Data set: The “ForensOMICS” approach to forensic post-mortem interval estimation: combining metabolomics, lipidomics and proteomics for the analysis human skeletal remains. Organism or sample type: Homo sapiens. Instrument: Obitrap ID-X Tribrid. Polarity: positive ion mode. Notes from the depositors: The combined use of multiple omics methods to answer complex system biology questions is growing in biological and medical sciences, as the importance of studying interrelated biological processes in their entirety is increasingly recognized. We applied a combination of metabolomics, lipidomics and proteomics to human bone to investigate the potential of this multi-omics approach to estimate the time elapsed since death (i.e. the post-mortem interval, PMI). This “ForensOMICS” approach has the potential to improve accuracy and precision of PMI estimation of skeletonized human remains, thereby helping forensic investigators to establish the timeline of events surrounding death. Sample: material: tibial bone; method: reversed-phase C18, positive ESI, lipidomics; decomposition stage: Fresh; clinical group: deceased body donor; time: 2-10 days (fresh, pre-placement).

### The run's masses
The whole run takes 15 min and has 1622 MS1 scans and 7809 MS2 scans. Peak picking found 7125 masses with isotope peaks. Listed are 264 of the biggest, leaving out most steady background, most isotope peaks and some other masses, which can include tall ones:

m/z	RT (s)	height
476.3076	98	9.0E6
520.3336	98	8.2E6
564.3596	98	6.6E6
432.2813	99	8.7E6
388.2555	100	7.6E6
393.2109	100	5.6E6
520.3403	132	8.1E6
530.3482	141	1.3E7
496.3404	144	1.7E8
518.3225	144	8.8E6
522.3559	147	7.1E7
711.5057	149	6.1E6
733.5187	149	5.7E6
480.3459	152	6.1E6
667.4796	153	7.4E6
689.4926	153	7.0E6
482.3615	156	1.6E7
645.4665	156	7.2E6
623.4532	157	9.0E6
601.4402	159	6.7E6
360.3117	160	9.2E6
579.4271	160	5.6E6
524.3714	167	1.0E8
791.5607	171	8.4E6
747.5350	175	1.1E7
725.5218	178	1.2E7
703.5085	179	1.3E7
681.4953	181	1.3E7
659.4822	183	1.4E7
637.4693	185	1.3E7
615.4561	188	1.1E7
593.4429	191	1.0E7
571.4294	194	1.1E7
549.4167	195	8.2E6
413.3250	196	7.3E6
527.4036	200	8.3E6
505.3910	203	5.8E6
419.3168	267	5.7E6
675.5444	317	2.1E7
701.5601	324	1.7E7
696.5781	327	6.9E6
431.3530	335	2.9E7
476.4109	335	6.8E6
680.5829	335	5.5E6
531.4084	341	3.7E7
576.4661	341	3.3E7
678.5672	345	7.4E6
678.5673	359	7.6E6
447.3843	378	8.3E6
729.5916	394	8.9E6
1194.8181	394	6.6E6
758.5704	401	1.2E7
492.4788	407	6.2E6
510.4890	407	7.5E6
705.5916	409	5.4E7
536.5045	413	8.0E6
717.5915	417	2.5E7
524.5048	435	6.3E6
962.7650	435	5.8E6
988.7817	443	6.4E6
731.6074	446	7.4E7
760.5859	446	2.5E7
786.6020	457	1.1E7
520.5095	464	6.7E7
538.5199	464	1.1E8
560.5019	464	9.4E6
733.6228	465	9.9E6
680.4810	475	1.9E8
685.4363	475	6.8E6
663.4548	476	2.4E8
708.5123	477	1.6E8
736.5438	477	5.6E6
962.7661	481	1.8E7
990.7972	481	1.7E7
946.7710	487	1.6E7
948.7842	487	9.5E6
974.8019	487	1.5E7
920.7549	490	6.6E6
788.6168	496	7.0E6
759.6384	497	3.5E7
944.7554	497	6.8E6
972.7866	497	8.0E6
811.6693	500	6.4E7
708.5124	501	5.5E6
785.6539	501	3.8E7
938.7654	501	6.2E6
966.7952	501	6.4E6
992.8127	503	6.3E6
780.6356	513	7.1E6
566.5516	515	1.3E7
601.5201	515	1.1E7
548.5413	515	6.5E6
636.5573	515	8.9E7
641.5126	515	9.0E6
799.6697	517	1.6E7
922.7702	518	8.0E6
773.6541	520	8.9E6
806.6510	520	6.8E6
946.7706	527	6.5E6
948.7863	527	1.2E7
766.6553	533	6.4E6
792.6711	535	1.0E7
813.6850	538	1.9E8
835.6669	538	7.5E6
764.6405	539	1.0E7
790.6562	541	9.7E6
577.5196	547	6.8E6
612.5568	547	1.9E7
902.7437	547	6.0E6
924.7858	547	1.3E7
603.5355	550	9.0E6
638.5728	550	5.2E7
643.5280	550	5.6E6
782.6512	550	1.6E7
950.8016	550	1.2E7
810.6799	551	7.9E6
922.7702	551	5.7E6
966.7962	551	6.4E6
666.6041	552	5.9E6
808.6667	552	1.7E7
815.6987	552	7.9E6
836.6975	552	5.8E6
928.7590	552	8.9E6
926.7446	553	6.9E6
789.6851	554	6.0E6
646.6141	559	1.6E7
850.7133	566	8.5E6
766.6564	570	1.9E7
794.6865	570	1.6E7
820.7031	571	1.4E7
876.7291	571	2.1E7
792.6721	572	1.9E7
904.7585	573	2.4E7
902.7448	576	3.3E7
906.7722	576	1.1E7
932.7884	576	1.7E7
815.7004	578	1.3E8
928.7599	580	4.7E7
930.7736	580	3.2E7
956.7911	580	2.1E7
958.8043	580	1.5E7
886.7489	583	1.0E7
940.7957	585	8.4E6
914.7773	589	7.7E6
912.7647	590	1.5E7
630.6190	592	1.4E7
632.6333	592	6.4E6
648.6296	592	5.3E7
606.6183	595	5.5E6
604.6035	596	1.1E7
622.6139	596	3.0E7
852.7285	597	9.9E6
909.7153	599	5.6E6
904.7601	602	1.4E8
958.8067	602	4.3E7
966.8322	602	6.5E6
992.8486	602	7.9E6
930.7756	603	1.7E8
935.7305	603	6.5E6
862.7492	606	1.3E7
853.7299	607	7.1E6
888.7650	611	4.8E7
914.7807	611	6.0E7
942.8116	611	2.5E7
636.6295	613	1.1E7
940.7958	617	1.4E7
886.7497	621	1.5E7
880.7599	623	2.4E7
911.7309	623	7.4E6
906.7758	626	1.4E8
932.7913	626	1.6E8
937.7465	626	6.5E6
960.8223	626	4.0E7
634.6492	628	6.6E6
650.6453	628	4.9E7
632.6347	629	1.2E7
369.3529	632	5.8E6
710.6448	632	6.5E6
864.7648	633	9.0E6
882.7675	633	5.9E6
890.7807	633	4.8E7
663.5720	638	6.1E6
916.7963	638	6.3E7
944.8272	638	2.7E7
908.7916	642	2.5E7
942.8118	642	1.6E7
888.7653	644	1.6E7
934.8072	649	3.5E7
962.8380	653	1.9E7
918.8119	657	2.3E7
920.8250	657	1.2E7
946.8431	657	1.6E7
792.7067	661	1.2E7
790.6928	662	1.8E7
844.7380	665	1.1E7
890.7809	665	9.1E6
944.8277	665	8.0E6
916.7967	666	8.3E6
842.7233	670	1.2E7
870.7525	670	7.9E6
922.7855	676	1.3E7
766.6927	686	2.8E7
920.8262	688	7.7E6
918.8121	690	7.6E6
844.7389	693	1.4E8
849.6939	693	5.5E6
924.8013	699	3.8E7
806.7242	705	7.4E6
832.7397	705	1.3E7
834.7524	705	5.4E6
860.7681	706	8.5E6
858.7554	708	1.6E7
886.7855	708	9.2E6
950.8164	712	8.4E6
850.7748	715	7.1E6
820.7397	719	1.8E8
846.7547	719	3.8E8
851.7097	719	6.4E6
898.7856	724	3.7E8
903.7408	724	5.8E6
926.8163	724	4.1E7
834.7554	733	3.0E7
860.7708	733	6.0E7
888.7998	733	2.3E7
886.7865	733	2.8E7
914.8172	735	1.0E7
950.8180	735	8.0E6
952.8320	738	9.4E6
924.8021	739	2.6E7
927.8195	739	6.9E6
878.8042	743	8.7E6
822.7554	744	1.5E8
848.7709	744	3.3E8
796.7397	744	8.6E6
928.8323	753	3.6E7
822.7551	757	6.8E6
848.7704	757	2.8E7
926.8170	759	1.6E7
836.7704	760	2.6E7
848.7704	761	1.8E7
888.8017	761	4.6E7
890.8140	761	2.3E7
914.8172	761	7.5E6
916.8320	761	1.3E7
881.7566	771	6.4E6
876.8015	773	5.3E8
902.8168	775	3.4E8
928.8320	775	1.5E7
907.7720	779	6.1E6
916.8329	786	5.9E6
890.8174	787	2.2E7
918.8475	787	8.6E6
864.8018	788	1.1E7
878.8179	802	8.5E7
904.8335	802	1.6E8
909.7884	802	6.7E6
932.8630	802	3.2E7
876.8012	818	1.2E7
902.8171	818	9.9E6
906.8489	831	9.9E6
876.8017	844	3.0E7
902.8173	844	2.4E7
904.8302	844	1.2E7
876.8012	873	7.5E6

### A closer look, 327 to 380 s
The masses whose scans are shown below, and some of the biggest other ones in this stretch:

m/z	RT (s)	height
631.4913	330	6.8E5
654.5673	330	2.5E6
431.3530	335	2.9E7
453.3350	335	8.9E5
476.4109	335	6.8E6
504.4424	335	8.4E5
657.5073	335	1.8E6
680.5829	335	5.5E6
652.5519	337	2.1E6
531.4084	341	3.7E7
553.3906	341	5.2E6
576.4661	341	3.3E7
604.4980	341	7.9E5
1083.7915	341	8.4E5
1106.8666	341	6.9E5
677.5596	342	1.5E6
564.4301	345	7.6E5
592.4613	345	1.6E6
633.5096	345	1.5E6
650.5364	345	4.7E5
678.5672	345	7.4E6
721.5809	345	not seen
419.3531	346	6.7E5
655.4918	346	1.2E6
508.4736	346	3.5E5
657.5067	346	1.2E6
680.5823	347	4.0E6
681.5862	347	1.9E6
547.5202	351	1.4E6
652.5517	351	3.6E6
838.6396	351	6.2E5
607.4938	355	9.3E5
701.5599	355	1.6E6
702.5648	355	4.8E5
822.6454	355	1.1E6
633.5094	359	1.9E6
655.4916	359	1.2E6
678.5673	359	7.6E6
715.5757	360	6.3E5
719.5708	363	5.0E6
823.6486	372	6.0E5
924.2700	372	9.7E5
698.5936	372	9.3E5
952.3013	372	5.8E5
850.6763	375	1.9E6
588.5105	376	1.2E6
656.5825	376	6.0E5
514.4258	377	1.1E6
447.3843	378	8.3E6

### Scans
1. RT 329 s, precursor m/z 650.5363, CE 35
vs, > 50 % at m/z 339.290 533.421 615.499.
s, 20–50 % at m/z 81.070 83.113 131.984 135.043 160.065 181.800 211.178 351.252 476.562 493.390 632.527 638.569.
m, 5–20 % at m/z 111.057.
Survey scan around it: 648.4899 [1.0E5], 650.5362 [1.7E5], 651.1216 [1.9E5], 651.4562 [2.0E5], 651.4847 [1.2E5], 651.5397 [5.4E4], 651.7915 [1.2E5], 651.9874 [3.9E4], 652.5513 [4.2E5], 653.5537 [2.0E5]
Ion formula C39H72NO6+; adduct and structure open. This ion alone may not settle the call. (p = 0.92).
Peak assignments: m/z 81.070 C6H9+; m/z 135.043 C8H7O2+; m/z 339.290 C21H39O3+; m/z 351.252 C21H35O4+; m/z 493.390 C30H53O5+; m/z 533.421 C33H57O5+; m/z 615.499 C39H67O5+

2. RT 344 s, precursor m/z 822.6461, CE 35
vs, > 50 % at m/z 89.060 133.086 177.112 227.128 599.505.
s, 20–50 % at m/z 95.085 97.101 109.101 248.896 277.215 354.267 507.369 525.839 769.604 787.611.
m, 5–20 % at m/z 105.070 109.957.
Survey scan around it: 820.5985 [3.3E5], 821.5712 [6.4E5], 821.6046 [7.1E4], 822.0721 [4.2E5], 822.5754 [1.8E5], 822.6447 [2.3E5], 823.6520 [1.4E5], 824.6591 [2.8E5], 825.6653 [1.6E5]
Small ions: 133.086 C6H13O3+, 109.101 C8H13+, 105.070 C8H9+, 97.101 C7H13+, 95.085 C7H11+, 89.060 C4H9O2+. Often a marker: 133.086 (polyethylene glycol unit), 89.060 (polyethylene glycol unit); isomers are possible. No formula scored well. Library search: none. The spectrum may be mixed.

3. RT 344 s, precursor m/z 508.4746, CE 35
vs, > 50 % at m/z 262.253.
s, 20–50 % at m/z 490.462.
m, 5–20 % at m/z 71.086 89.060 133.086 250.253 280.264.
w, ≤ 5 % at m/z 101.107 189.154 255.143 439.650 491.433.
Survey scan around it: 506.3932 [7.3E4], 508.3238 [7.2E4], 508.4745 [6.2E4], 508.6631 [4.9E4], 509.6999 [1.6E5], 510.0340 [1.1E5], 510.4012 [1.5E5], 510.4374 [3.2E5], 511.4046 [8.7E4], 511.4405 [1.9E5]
Probably Cer 32:2;O2, C32H61NO3, as [M+H]+. (p = 0.72) The spectrum may be mixed.
Peak assignments: m/z 71.086 C5H11+; m/z 250.253 C17H32N+; m/z 262.253 C18H32N+; m/z 280.264 C18H34NO+; m/z 490.462 C32H60NO2+

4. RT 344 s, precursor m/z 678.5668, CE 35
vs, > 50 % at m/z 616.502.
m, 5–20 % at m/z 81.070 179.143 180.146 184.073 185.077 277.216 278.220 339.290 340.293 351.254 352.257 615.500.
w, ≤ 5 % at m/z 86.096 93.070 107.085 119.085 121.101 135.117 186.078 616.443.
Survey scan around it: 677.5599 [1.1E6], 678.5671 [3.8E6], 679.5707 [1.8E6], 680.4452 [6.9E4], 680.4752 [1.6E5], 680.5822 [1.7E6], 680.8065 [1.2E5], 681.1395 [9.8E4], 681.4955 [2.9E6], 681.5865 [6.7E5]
Ion formula probably C41H76NO6+. This scan alone may not settle the call.

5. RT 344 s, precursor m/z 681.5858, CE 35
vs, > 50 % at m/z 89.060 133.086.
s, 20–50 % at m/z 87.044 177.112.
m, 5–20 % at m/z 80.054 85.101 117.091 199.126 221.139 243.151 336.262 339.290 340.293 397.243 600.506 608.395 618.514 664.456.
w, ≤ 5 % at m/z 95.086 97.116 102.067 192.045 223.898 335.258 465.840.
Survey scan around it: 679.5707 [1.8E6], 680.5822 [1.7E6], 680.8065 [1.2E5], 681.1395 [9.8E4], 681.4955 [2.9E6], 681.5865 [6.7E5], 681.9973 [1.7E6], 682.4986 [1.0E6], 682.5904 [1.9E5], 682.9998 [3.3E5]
Ion formula probably C41H78NO6+. The spectrum may be mixed.

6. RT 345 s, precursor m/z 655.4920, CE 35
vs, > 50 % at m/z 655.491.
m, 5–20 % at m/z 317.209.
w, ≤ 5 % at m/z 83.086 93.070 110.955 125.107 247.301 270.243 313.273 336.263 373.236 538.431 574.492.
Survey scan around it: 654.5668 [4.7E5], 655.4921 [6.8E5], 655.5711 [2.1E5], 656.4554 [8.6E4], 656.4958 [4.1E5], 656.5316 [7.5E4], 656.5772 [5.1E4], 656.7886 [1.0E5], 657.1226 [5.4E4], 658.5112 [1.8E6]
This mass peaks at the same time as that of scan 1, and together they fit one molecule, C39H68O6, as [M+NH4]+ there and [M+Na]+ here. The ion is then C39H68NaO6+.
Peak assignments: m/z 83.086 C6H11+; m/z 93.070 C7H9+; m/z 313.273 C19H37O3+; m/z 317.209 C18H30NaO3+; m/z 373.236 C21H34NaO4+; m/z 655.491 C39H68NaO6+ (precursor)

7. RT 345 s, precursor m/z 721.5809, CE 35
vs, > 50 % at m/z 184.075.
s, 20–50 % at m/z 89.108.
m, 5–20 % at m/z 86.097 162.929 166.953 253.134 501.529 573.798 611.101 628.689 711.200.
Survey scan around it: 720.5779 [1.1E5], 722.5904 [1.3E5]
Small ions: 89.108 C4H13N2+, 86.097 C5H12N+. No formula scored well. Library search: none.

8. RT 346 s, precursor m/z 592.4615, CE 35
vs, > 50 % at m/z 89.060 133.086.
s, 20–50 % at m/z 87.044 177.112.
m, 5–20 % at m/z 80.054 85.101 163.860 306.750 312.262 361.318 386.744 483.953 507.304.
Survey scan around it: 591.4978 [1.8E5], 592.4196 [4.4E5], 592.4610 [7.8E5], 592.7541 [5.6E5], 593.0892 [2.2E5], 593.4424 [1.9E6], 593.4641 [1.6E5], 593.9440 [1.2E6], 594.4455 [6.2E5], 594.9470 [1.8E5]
Small ions: 133.086 C6H13O3+, 89.060 C4H9O2+, 87.044 C4H7O2+, 85.101 C6H13+. Often a marker: 133.086 (polyethylene glycol unit), 89.060 (polyethylene glycol unit); isomers are possible. No formula scored well. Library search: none. The spectrum may be mixed.

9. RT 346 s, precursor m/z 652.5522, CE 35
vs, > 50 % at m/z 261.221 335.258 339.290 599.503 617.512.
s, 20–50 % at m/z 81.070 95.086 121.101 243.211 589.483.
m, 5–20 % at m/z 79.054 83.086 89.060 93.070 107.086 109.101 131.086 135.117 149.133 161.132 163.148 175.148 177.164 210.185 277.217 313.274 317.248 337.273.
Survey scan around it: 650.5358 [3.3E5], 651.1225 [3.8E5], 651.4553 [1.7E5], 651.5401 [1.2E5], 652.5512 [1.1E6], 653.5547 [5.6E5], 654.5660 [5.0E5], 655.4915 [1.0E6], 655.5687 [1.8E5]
Ion formula probably C39H74NO6+.
Peak assignments: m/z 79.054 C6H7+; m/z 81.070 C6H9+; m/z 83.086 C6H11+; m/z 93.070 C7H9+; m/z 95.086 C7H11+; m/z 107.086 C8H11+; m/z 109.101 C8H13+; m/z 121.101 C9H13+; m/z 131.086 C10H11+; m/z 135.117 C10H15+; m/z 149.133 C11H17+; m/z 161.132 C12H17+; m/z 163.148 C12H19+; m/z 175.148 C13H19+; m/z 177.164 C13H21+; m/z 210.185 C13H24NO+; m/z 243.211 C18H27+; m/z 261.221 C18H29O+; m/z 277.217 C18H29O2+; m/z 313.274 C19H37O3+; m/z 317.248 C21H33O2+; m/z 335.258 C21H35O3+; m/z 337.273 C21H37O3+; m/z 339.290 C21H39O3+; m/z 589.483 C37H65O5+; m/z 599.503 C39H67O4+; m/z 617.512 C39H69O5+

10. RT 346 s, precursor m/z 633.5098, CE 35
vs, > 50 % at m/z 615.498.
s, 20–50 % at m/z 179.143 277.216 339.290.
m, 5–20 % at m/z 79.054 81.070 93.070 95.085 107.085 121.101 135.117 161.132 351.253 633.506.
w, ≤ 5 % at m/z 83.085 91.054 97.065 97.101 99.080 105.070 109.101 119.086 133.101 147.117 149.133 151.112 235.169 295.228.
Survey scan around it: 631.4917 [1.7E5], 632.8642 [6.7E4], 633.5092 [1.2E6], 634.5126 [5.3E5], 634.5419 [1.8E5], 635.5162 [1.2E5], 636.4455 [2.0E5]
This mass peaks at the same time as that of scan 1, and together they fit one molecule, C39H68O6, as [M+NH4]+ there and [M+H]+ here. The ion is then C39H69O6+.
Peak assignments: m/z 79.054 C6H7+; m/z 81.070 C6H9+; m/z 93.070 C7H9+; m/z 95.085 C7H11+; m/z 99.080 C6H11O+; m/z 107.085 C8H11+; m/z 119.086 C9H11+; m/z 121.101 C9H13+; m/z 135.117 C10H15+; m/z 149.133 C11H17+; m/z 161.132 C12H17+; m/z 179.143 C12H19O+; m/z 277.216 C18H29O2+; m/z 339.290 C21H39O3+; m/z 351.253 C21H35O4+; m/z 615.498 C39H67O5+; m/z 633.506 C39H69O6+ (precursor)

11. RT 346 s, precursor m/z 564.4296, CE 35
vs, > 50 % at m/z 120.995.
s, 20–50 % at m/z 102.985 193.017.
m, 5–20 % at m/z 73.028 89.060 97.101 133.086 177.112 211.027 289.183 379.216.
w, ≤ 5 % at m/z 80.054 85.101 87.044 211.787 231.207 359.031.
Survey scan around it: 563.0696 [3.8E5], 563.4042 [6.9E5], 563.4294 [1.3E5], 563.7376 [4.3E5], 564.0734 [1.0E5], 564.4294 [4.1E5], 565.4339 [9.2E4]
C30H62NO6S+; most likely C30H58O6S as [M+NH4]+. No structure assigned. (p = 0.79).
Candidates for C30H58O6S [M+NH4]+, with the chance of each: Propanoic acid, 3,3'-sulfonylbis-, didodecyl ester, CCCCCCCCCCCCOC(=O)CCS(=O)(=O)CCC(=O)OCCCCCCCCCCCC: 0.46; not listed: 0.54
Peak assignments: m/z 73.028 C3H5O2+; m/z 85.101 C6H13+; m/z 97.101 C7H13+; m/z 102.985 C3H3O2S+; m/z 120.995 C3H5O3S+; m/z 193.017 C6H9O5S+; m/z 211.027 C6H11O6S+; m/z 289.183 C15H29O3S+; m/z 379.216 C18H35O6S+

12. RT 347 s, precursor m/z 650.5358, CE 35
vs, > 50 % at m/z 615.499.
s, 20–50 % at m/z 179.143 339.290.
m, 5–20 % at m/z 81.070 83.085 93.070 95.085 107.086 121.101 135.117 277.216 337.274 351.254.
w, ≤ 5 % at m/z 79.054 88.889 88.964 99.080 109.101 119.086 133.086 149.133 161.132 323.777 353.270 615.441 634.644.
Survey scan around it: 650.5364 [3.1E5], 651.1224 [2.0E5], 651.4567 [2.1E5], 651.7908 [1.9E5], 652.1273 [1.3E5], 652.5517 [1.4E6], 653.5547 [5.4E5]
Ion formula probably C39H72NO6+.
Peak assignments: m/z 81.070 C6H9+; m/z 83.085 C6H11+; m/z 93.070 C7H9+; m/z 95.085 C7H11+; m/z 107.086 C8H11+; m/z 109.101 C8H13+; m/z 121.101 C9H13+; m/z 135.117 C10H15+; m/z 149.133 C11H17+; m/z 179.143 C12H19O+; m/z 277.216 C18H29O2+; m/z 337.274 C21H37O3+; m/z 339.290 C21H39O3+; m/z 353.270 C21H37O4+; m/z 615.499 C39H67O5+

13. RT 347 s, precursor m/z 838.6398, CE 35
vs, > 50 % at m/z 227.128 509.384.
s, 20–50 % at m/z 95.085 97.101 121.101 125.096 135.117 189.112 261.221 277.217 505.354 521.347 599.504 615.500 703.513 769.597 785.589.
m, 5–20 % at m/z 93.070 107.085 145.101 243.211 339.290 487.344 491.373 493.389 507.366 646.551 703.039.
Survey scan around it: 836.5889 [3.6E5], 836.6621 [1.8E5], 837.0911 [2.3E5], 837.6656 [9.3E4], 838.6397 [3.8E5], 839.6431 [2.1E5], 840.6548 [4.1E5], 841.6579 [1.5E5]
Ion formula probably C48H88NO10+. (p = 0.58).
Peak assignments: m/z 93.070 C7H9+; m/z 95.085 C7H11+; m/z 97.101 C7H13+; m/z 107.085 C8H11+; m/z 121.101 C9H13+; m/z 125.096 C8H13O+; m/z 135.117 C10H15+; m/z 145.101 C11H13+; m/z 189.112 C9H17O4+; m/z 227.128 C12H19O4+; m/z 243.211 C18H27+; m/z 261.221 C18H29O+; m/z 277.217 C18H29O2+; m/z 339.290 C21H39O3+; m/z 491.373 C30H51O5+; m/z 493.389 C30H53O5+; m/z 505.354 C30H49O6+; m/z 507.366 C30H51O6+; m/z 509.384 C30H53O6+; m/z 521.347 C30H49O7+; m/z 599.504 C39H67O4+; m/z 615.500 C39H67O5+; m/z 646.551 C41H74O5+•

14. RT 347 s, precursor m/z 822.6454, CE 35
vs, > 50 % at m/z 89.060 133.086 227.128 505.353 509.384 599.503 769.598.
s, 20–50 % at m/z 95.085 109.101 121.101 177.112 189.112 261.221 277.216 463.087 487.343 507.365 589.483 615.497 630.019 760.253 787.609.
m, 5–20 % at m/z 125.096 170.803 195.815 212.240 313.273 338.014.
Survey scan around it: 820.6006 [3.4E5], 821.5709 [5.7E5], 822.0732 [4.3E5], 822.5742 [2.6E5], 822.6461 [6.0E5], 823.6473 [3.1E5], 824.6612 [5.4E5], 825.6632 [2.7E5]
Ion formula probably C48H88NO9+. The spectrum may be mixed.
Peak assignments: m/z 95.085 C7H11+; m/z 109.101 C8H13+; m/z 121.101 C9H13+; m/z 125.096 C8H13O+; m/z 189.112 C9H17O4+; m/z 227.128 C12H19O4+; m/z 261.221 C18H29O+; m/z 277.216 C18H29O2+; m/z 313.273 C19H37O3+; m/z 505.353 C30H49O6+; m/z 509.384 C30H53O6+; m/z 589.483 C37H65O5+; m/z 599.503 C39H67O4+; m/z 615.497 C39H67O5+; m/z 769.598 C48H81O7+; m/z 787.609 C48H83O8+

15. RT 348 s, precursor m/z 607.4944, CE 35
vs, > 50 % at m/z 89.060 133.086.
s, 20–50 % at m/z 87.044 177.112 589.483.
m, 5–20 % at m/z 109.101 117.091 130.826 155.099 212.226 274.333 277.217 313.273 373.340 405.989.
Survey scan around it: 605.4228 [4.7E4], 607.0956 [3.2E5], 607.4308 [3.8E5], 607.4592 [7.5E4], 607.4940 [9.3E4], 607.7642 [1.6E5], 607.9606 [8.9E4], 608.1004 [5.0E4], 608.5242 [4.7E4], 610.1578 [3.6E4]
Ion formula probably C37H67O6+. The spectrum may be mixed.
Peak assignments: m/z 87.044 C4H7O2+; m/z 109.101 C8H13+; m/z 117.091 C6H13O2+; m/z 277.217 C18H29O2+; m/z 313.273 C19H37O3+; m/z 589.483 C37H65O5+

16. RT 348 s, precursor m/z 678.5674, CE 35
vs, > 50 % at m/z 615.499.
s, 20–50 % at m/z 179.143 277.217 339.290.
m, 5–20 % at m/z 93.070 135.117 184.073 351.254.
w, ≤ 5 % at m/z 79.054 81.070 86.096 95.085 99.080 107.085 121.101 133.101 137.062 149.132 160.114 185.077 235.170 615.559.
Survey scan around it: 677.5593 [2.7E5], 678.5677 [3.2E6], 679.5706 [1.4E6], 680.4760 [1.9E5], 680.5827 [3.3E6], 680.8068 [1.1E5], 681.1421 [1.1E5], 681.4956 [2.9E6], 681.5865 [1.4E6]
Ion formula probably C41H76NO6+.
Peak assignments: m/z 81.070 C6H9+; m/z 93.070 C7H9+; m/z 95.085 C7H11+; m/z 121.101 C9H13+; m/z 135.117 C10H15+; m/z 179.143 C12H19O+; m/z 277.217 C18H29O2+; m/z 339.290 C21H39O3+; m/z 351.254 C21H35O4+; m/z 615.499 C39H67O5+

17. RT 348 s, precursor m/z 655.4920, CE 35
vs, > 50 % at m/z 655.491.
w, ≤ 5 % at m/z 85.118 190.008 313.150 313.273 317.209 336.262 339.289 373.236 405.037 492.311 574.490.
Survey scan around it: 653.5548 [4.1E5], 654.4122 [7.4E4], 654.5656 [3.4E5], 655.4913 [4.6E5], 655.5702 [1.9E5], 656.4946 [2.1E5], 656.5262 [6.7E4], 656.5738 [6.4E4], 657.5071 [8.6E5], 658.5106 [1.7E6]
This mass peaks at the same time as that of scan 1, and the two masses fit one molecule, C39H68O6, as [M+NH4]+ there and [M+Na]+ here. So this ion is probably C39H68NaO6+.
Peak assignments: m/z 313.273 C19H37O3+; m/z 317.209 C18H30NaO3+; m/z 339.289 C21H39O3+; m/z 373.236 C23H33O4+; m/z 655.491 C39H68NaO6+ (precursor)

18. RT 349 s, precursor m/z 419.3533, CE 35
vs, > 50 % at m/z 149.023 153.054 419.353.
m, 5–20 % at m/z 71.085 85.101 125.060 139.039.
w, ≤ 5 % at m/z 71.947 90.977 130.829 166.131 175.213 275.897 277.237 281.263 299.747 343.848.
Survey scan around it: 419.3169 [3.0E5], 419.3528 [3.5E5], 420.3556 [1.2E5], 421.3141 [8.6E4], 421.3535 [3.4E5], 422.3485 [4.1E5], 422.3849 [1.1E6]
C27H47O3+; most likely C27H46O3 as [M+H]+. No structure assigned. This scan alone may not settle the call. (p = 0.85).
Candidates for C27H46O3 [M+H]+, with the chance of each: CCCCCCCCCCCCCCCCCCCCC1=CC(=O)C=C(OC)C1=O (in silico): 0.07; COc1c(O)cc(O)cc1CCC(C)CCCC(C)CCCC(C)CCC=C(C)C: 0.03; not listed: 0.90
Peak assignments: m/z 71.085 C5H11+; m/z 85.101 C6H13+; m/z 125.060 C7H9O2+; m/z 139.039 C7H7O3+; m/z 153.054 C8H9O3+; m/z 419.353 C27H47O3+ (precursor)

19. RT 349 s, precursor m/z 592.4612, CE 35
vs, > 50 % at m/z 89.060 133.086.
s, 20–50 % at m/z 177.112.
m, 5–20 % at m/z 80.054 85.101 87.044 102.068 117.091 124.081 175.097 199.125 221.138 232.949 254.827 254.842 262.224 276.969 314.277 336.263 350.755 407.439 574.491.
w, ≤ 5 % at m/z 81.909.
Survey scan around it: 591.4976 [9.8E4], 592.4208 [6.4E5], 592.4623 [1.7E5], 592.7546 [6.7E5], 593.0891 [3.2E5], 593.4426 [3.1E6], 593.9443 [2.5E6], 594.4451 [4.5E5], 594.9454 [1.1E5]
Small ions: 133.086 C6H13O3+, 117.091 C6H13O2+, 89.060 C4H9O2+, 87.044 C4H7O2+, 85.101 C6H13+. Often a marker: 133.086 (polyethylene glycol unit), 89.060 (polyethylene glycol unit); isomers are possible. No formula scored well. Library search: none. The spectrum may be mixed.

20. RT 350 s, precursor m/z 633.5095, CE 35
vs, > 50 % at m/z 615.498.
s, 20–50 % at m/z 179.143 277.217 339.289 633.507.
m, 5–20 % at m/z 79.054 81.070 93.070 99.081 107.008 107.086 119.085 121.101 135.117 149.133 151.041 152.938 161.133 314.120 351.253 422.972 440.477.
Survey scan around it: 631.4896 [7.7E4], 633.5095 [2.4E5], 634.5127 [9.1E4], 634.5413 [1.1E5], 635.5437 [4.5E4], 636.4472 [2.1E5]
This mass peaks at the same time as that of scan 1, and together they fit one molecule, C39H68O6, as [M+NH4]+ there and [M+H]+ here. That would make the ion C39H69O6+.
Peak assignments: m/z 79.054 C6H7+; m/z 81.070 C6H9+; m/z 93.070 C7H9+; m/z 99.081 C6H11O+; m/z 107.086 C8H11+; m/z 119.085 C9H11+; m/z 121.101 C9H13+; m/z 135.117 C10H15+; m/z 149.133 C11H17+; m/z 161.133 C12H17+; m/z 179.143 C12H19O+; m/z 277.217 C18H29O2+; m/z 339.289 C21H39O3+; m/z 351.253 C21H35O4+; m/z 615.498 C39H67O5+; m/z 633.507 C39H69O6+ (precursor)

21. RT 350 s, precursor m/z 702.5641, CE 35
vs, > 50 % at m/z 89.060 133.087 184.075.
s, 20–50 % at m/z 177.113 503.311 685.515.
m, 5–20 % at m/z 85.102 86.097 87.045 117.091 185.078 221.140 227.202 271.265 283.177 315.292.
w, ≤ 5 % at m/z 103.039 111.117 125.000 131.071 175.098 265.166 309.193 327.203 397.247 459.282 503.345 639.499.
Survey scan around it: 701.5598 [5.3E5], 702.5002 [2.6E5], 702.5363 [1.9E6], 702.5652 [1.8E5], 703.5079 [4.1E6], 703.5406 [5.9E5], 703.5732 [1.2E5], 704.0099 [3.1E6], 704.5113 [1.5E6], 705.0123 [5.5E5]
Small ions: 117.091 C6H13O2+, 89.060 C4H9O2+, 87.045 C4H7O2+, 86.097 C5H12N+, 85.102 C6H13+. Often a marker: 89.060 (polyethylene glycol unit); isomers are possible. No formula scored well. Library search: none. The spectrum may be mixed.

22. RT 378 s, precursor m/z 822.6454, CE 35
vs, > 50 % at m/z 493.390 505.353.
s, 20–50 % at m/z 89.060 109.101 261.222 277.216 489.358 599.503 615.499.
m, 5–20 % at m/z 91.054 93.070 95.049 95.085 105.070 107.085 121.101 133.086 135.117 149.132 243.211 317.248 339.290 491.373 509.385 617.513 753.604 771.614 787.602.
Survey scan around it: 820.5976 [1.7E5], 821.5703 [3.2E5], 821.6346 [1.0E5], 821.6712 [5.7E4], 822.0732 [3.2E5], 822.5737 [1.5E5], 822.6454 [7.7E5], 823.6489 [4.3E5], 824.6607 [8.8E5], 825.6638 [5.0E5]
Ion formula probably C48H88NO9+.
Peak assignments: m/z 91.054 C7H7+; m/z 93.070 C7H9+; m/z 95.049 C6H7O+; m/z 95.085 C7H11+; m/z 105.070 C8H9+; m/z 107.085 C8H11+; m/z 109.101 C8H13+; m/z 121.101 C9H13+; m/z 135.117 C10H15+; m/z 149.132 C11H17+; m/z 243.211 C18H27+; m/z 261.222 C18H29O+; m/z 277.216 C18H29O2+; m/z 317.248 C21H33O2+; m/z 339.290 C21H39O3+; m/z 489.358 C30H49O5+; m/z 491.373 C30H51O5+; m/z 493.390 C30H53O5+; m/z 505.353 C30H49O6+; m/z 509.385 C30H53O6+; m/z 599.503 C39H67O4+; m/z 615.499 C39H67O5+; m/z 617.513 C39H69O5+

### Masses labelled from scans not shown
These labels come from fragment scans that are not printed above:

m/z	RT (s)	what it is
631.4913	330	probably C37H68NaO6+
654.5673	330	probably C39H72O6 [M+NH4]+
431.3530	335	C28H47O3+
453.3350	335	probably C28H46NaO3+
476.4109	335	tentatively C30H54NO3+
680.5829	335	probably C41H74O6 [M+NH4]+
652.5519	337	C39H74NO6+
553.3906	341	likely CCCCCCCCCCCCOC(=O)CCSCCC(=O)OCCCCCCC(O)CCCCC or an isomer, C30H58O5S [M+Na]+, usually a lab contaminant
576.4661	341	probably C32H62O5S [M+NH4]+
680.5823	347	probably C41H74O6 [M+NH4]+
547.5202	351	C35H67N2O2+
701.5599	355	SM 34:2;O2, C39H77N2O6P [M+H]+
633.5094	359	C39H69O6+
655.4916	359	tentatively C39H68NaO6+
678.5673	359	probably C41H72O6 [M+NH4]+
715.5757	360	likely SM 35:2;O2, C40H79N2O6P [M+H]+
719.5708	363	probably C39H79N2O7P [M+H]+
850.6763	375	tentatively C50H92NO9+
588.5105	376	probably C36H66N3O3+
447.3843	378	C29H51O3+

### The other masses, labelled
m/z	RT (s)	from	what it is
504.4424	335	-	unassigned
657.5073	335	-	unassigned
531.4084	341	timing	probably [M+H]+ of the molecule that gives 553.3906 (likely CCCCCCCCCCCCOC(=O)CCSCCC(=O)OCCCCCCC(O)CCCCC or an isomer), usually a lab contaminant
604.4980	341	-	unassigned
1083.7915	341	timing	probably [2M+Na]+ of the molecule that gives 553.3906 (likely CCCCCCCCCCCCOC(=O)CCSCCC(=O)OCCCCCCC(O)CCCCC or an isomer), usually a lab contaminant
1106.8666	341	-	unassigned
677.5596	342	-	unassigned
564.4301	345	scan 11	probably C30H58O6S [M+NH4]+
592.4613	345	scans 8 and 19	unassigned
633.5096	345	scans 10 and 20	tentatively C39H69O6+, which with 655.4918 and 650.5364 fits [M+H]+ of C39H68O6
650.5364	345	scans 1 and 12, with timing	probably [M+NH4]+ of the molecule that gives 633.5096 (tentatively C39H68O6)
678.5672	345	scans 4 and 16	tentatively C41H76NO6+
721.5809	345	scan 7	unassigned
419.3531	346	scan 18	probably C27H46O3 [M+H]+
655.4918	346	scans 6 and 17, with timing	probably [M+Na]+ of the molecule that gives 633.5096 (tentatively C39H68O6)
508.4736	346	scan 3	likely Cer 32:2;O2, C32H61NO3 [M+H]+ (the spectrum may be mixed)
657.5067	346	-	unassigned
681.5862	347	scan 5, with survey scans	probably an isotope peak of 680.5823
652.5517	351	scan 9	tentatively C39H74NO6+
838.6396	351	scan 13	tentatively C48H88NO10+
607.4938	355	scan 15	tentatively C37H67O6+ (the spectrum may be mixed)
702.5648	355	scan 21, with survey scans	probably an isotope peak of 701.5599
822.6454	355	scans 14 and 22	tentatively C48H88NO9+ (the spectrum may be mixed)
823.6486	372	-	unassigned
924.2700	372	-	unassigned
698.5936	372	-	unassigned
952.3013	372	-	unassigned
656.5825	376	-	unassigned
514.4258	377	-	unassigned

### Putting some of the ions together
- At 341 s, 3 masses probably come from one molecule, likely CCCCCCCCCCCCOC(=O)CCSCCC(=O)OCCCCCCC(O)CCCCC or an isomer (C30H58O5S), usually a lab contaminant: 553.3906 [M+Na]+, 531.4084 [M+H]+ and 1083.7915 [2M+Na]+.
- At 345 s, 3 masses probably come from one molecule, C39H68O6: 633.5096 [M+H]+, 655.4918 [M+Na]+ and 650.5364 [M+NH4]+.